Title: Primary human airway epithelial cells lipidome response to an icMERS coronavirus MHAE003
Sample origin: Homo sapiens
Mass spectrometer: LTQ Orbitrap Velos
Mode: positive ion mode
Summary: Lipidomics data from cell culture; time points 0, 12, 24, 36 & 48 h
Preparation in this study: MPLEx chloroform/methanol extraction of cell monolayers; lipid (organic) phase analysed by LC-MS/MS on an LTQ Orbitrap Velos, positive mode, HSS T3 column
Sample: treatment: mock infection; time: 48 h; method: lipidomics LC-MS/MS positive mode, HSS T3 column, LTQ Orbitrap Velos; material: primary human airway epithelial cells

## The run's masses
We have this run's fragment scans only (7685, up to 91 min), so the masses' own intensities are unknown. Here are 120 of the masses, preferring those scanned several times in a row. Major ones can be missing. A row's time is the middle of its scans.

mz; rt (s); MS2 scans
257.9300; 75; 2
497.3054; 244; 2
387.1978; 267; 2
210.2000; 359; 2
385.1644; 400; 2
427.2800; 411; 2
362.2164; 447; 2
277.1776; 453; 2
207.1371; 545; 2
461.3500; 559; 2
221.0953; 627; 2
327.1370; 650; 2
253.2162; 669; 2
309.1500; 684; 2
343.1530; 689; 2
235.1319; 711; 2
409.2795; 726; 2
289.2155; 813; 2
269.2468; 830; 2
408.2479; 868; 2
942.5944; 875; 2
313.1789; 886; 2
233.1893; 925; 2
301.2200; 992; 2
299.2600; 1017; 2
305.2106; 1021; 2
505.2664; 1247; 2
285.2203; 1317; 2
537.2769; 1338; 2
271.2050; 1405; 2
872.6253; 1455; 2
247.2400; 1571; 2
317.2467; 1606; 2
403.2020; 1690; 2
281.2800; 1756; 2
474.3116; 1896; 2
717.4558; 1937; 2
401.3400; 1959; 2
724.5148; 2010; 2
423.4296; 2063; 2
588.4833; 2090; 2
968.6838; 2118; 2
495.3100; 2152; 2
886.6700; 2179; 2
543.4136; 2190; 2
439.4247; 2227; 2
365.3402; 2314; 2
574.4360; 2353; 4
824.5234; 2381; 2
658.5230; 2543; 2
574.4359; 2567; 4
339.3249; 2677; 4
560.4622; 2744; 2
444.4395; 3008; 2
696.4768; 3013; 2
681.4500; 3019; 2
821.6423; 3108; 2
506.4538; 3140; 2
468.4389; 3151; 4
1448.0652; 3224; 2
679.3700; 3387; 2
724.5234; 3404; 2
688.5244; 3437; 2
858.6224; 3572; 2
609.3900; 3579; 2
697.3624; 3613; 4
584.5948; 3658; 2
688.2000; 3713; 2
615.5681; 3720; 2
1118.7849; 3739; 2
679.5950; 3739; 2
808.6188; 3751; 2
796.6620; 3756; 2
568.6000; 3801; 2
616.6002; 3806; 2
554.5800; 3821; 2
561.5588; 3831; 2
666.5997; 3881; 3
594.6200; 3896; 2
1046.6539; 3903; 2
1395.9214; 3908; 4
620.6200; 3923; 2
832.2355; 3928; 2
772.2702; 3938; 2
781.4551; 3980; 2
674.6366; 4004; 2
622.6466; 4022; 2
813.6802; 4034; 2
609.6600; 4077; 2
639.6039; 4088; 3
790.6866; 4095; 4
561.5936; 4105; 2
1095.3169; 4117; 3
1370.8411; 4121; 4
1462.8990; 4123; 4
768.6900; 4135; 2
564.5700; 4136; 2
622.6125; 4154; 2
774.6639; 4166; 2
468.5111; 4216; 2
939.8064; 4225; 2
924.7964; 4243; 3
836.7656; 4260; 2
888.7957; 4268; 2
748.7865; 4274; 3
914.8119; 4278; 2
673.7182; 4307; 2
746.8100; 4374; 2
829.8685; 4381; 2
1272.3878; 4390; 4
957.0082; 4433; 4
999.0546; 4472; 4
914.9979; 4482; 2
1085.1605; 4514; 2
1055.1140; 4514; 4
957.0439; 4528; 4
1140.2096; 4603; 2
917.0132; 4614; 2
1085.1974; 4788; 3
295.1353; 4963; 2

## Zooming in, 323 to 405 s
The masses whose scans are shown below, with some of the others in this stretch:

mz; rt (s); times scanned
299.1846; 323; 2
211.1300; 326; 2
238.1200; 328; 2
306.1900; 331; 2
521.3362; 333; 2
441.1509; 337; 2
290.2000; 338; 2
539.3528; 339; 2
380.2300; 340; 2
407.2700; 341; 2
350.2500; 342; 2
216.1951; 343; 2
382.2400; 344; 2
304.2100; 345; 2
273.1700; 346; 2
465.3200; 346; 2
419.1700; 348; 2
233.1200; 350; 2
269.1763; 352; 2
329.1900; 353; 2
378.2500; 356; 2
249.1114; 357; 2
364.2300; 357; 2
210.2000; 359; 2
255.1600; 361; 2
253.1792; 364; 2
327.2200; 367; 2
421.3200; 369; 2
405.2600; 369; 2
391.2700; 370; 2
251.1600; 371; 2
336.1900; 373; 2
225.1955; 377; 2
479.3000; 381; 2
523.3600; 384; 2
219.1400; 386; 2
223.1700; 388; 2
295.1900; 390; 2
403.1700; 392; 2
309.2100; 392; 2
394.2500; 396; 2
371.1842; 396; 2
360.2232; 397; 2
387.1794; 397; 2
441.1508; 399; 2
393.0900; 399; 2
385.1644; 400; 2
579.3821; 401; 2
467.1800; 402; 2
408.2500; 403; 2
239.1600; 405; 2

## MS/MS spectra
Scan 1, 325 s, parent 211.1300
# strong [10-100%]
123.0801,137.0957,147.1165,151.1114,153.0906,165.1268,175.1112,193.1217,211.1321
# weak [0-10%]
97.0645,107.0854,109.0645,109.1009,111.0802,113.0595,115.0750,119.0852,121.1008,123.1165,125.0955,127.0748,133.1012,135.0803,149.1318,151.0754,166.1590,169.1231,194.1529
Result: The ion is C12H19O3+. Confidence 0.92.
Assigned peaks:
  m/z 107.0854 C8H11+
  m/z 109.0645 C7H9O+
  m/z 109.1009 C8H13+
  m/z 111.0802 C7H11O+
  m/z 113.0595 C6H9O2+ (loss of C6H10O)
  m/z 115.0750 C6H11O2+ (loss of C6H8O)
  m/z 119.0852 C9H11+ (loss of C3H8O3)
  m/z 121.1008 C9H13+ (loss of C3H6O3)
  m/z 123.0801 C8H11O+ (loss of C4H8O2)
  m/z 123.1165 C9H15+ (loss of C3H4O3)
  m/z 125.0955 C8H13O+ (loss of C4H6O2)
  m/z 133.1012 C10H13+ (loss of C2H6O3)
  m/z 137.0957 C9H13O+ (loss of C3H6O2)
  m/z 147.1165 C11H15+ (loss of CH2O2 + H2O)
  m/z 149.1318 C11H17+ (loss of CH2O3)
  m/z 151.1114 C10H15O+ (loss of C2H4O2)
  m/z 153.0906 C9H13O2+ (loss of C3H6O)
  m/z 165.1268 C11H17O+ (loss of CH2O2)
  m/z 175.1112 C12H15O+ (loss of 2 H2O)
  m/z 193.1217 C12H17O2+ (loss of H2O)
  m/z 211.1321 precursor

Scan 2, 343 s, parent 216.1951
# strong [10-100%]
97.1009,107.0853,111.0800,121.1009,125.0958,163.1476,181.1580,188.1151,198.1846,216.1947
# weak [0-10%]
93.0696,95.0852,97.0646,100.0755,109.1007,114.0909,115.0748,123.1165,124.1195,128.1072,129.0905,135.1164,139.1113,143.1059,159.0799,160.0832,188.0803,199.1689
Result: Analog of 3-hydroxylauric acid (CCCCCCCCCC(O)CC(=O)O); mass difference -0.9840, +HN -O. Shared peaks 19, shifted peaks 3. So [M+H]+ of C12H25NO2. Suggests O replaced by NH (such as acid to amide). The scaffold is a hypothesis.
Assigned peaks:
  m/z 93.0696 C7H9+
  m/z 95.0852 C7H11+
  m/z 97.0646 C6H9O+
  m/z 97.1009 C7H13+
  m/z 100.0755 C5H10NO+
  m/z 107.0853 C8H11+
  m/z 109.1007 C8H13+
  m/z 111.0800 C7H11O+
  m/z 114.0909 C6H12NO+
  m/z 115.0748 C6H11O2+
  m/z 121.1009 C9H13+
  m/z 123.1165 C9H15+
  m/z 128.1072 C7H14NO+ (loss of C5H12O)
  m/z 129.0905 C7H13O2+ (loss of C5H13N)
  m/z 135.1164 C10H15+
  m/z 139.1113 C9H15O+
  m/z 143.1059 C8H15O2+ (loss of C4H11N)
  m/z 163.1476 C12H19+ (loss of 2 H2O + NH3)
  m/z 181.1580 C12H21O+ (loss of H2O + NH3)
  m/z 198.1846 C12H24NO+ (loss of H2O)
  m/z 199.1689 C12H23O2+ (loss of NH3)
  m/z 216.1947 precursor

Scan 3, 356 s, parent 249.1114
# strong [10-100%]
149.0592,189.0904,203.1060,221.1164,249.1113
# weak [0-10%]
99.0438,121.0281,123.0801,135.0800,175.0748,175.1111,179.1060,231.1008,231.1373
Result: The ion is C14H17O4+. Confidence 1.00.
Assigned peaks:
  m/z 121.0281 C7H5O2+
  m/z 149.0592 C9H9O2+
  m/z 175.0748 C11H11O2+ (loss of C3H6O2)
  m/z 175.1111 C12H15O+ (loss of C2H2O3)
  m/z 189.0904 C12H13O2+ (loss of C2H4O2)
  m/z 203.1060 C13H15O2+ (loss of CH2O2)
  m/z 221.1164 C13H17O3+ (loss of CO)
  m/z 231.1008 C14H15O3+ (loss of H2O)
  m/z 249.1113 precursor

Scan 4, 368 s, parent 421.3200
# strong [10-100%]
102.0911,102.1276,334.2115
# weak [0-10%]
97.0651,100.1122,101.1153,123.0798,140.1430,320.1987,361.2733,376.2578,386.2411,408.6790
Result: Small ions: 102.1276 C6H16N+, 100.1122 C6H14N+.

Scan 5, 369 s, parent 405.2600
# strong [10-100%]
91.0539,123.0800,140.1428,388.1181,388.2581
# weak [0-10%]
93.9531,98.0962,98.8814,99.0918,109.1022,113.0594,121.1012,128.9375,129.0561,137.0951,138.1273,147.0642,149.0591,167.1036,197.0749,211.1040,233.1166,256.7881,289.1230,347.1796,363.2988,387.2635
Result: Small ions: 140.1428 C9H18N+, 138.1273 C9H16N+, 121.1012 C9H13+, 99.0918 C5H11N2+, 98.0962 C6H12N+, 91.0539 C7H7+. Possible markers: 91.0539 (benzyl or tropylium).

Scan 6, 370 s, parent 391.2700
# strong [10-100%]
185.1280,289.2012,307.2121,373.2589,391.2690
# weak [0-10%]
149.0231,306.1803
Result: C21H35N4O3+; most likely C21H34N4O3 as [M+H]+. No structure assigned. Confidence 0.93.
Chance of each structure for C21H34N4O3 [M+H]+:
  CCCCC(=O)Nc1cc(NC(=O)CCCC)c(NC(=O)CCCC)cc1N (in silico): 13%
  CC(C)(C)C(=O)Nc1cc(NC(=O)C(C)(C)C)c(NC(=O)C(C)(C)C)cc1N (in silico): 5%
  something else: 82%
Assigned peaks:
  m/z 149.0231 C8H5O3+
  m/z 185.1280 C9H17N2O2+
  m/z 289.2012 C16H25N4O+
  m/z 307.2121 C16H27N4O2+ (loss of C5H8O)
  m/z 373.2589 C21H33N4O2+ (loss of H2O)
  m/z 391.2690 precursor

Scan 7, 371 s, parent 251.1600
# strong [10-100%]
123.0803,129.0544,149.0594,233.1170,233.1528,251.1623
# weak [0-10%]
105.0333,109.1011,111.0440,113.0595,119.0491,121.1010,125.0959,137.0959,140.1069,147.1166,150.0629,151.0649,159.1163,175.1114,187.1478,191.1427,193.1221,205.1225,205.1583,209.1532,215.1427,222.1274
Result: Small ions: 109.1011 C8H13+.

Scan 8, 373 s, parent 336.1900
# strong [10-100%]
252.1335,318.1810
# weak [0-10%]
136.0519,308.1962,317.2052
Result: Formula only (level 4): C17H25N3O4, [M+H]+.
Assigned peaks:
  m/z 252.1335 C12H18N3O3+ (loss of C5H8O)
  m/z 308.1962 C16H26N3O3+ (loss of CO)
  m/z 318.1810 C17H24N3O3+ (loss of H2O)

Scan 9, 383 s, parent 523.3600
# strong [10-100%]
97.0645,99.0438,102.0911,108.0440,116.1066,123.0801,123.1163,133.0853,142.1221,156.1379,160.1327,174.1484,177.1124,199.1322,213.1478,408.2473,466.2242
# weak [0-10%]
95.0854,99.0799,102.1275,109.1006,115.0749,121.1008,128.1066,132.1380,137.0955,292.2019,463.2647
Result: Small ions: 132.1380 C7H18NO+, 123.1163 C9H15+, 121.1008 C9H13+, 109.1006 C8H13+, 102.1275 C6H16N+, 95.0854 C7H11+.

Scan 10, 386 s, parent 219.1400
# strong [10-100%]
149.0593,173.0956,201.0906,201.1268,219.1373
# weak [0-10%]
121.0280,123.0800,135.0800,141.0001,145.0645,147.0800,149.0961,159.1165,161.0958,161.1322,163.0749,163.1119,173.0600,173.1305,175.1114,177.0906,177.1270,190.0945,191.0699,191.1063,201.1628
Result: No annotation.

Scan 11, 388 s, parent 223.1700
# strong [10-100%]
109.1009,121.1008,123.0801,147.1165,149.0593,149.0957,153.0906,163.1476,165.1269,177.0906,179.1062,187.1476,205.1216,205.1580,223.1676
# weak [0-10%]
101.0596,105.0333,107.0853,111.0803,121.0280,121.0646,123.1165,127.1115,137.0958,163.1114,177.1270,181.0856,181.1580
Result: C14H23O2+; most likely C14H22O2 as [M+H]+. No structure assigned.

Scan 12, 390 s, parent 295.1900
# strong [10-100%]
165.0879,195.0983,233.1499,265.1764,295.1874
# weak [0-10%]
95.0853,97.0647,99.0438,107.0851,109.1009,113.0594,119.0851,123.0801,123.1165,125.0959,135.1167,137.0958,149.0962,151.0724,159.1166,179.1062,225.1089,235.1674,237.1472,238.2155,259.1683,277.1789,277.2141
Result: The ion is C17H27O4+.

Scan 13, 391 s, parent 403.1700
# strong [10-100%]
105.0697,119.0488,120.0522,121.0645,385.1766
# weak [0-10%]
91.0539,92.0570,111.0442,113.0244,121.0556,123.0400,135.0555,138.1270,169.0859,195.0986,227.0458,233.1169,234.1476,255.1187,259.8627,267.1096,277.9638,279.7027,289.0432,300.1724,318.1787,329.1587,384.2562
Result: Candidate ion formulas, none certain: C18H31N2O4S2+ 0.12; C17H27N2O9+ 0.09. Small ions: 138.1270 C9H16N+, 105.0697 C8H9+, 91.0539 C7H7+.

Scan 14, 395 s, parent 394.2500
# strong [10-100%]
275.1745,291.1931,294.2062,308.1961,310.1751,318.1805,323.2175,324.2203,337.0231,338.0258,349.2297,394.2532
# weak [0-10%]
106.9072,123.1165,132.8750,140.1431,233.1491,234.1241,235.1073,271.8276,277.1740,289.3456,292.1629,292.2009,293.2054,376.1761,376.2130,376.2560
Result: Neutral losses: CH3NO to 349.2297. Small ions: 140.1431 C9H18N+.

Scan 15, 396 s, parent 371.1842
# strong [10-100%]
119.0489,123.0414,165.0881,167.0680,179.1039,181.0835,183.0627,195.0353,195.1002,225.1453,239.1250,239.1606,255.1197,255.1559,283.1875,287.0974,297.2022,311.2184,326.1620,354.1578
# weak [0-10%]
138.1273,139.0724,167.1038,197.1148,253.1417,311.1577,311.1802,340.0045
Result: Neutral losses: NH3 to 354.1578, CH3NO to 326.1620. Small ions: 138.1273 C9H16N+.

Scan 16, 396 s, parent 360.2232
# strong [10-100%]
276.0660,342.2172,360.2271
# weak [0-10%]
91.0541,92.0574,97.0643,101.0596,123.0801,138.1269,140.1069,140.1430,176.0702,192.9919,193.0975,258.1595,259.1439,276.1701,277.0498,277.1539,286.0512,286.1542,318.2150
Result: Neutral losses: C2H2O to 318.2150. Small ions: 140.1430 C9H18N+, 91.0541 C7H7+. Possible markers: 91.0541 (benzyl or tropylium).

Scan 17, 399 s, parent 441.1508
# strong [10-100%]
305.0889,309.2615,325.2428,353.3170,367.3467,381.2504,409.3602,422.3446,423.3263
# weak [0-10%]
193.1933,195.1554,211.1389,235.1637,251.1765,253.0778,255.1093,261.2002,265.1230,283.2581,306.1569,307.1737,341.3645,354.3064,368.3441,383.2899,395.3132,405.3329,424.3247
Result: The ion is C22H26NaO8+. This scan alone may not settle the call. Much of the strong signal is not assigned to this ion.

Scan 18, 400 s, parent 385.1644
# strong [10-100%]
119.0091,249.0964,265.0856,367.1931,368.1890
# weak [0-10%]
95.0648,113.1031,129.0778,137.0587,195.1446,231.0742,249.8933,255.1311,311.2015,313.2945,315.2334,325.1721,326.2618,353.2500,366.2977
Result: The ion is C22H25O6+. This scan alone may not settle the call. Much of the strong signal is not assigned to this ion.

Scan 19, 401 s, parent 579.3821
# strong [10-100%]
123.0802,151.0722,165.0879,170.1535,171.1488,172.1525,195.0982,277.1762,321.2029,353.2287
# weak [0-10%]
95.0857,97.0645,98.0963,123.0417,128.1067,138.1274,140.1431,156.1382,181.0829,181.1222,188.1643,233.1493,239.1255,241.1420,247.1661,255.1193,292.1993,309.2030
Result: Small ions: 140.1431 C9H18N+, 95.0857 C7H11+.

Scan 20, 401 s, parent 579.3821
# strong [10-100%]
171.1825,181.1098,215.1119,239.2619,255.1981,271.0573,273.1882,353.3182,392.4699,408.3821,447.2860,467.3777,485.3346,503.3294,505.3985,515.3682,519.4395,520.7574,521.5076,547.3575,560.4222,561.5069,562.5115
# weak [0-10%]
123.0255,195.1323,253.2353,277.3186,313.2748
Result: Neutral losses: CH4O to 547.3575, CH2O2 + H2O to 515.3682.

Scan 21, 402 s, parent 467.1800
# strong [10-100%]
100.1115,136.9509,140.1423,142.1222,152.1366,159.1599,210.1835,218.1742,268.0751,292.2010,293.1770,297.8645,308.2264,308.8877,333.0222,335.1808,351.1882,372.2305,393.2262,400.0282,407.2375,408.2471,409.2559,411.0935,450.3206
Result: Small ions: 159.1599 C7H19N4+, 140.1423 C9H18N+, 100.1115 C6H14N+.

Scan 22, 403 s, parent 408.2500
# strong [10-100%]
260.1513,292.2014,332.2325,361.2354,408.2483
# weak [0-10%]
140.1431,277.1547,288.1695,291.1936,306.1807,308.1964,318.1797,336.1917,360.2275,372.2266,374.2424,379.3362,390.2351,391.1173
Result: Candidate ion formulas, none certain: C19H39NO6P+ 0.11.

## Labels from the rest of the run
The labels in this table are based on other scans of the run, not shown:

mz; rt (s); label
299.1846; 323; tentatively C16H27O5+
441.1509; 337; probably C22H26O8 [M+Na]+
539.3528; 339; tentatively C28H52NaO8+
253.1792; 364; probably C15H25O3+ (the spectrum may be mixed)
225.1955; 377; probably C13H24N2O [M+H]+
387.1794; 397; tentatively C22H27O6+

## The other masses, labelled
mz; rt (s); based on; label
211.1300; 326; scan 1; C12H19O3+
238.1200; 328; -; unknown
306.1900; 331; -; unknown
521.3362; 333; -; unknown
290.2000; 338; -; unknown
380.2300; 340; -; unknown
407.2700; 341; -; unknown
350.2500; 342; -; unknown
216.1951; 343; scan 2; probably C12H25NO2 [M+H]+
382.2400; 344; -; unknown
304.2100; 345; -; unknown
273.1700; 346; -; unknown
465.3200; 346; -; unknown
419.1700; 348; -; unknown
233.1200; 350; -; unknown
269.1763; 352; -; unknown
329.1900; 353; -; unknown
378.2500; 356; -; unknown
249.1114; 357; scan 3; C14H17O4+
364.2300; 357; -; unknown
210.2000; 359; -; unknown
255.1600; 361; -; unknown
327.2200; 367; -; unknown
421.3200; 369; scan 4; unknown
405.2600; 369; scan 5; unknown
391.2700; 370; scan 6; probably C21H34N4O3 [M+H]+
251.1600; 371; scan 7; unknown
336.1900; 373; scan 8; probably C17H25N3O4 [M+H]+
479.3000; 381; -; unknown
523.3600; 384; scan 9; unknown
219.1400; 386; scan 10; unknown
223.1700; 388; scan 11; probably C14H22O2 [M+H]+
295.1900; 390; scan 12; probably C17H27O4+
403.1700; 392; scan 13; unknown
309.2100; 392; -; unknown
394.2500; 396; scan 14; unknown
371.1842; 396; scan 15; unknown
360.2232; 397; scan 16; unknown
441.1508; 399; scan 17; probably C22H26NaO8+ (the spectrum may be mixed)
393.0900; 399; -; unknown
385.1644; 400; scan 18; probably C22H25O6+ (the spectrum may be mixed)
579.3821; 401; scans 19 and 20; unknown
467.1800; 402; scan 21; unknown
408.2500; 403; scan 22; unknown
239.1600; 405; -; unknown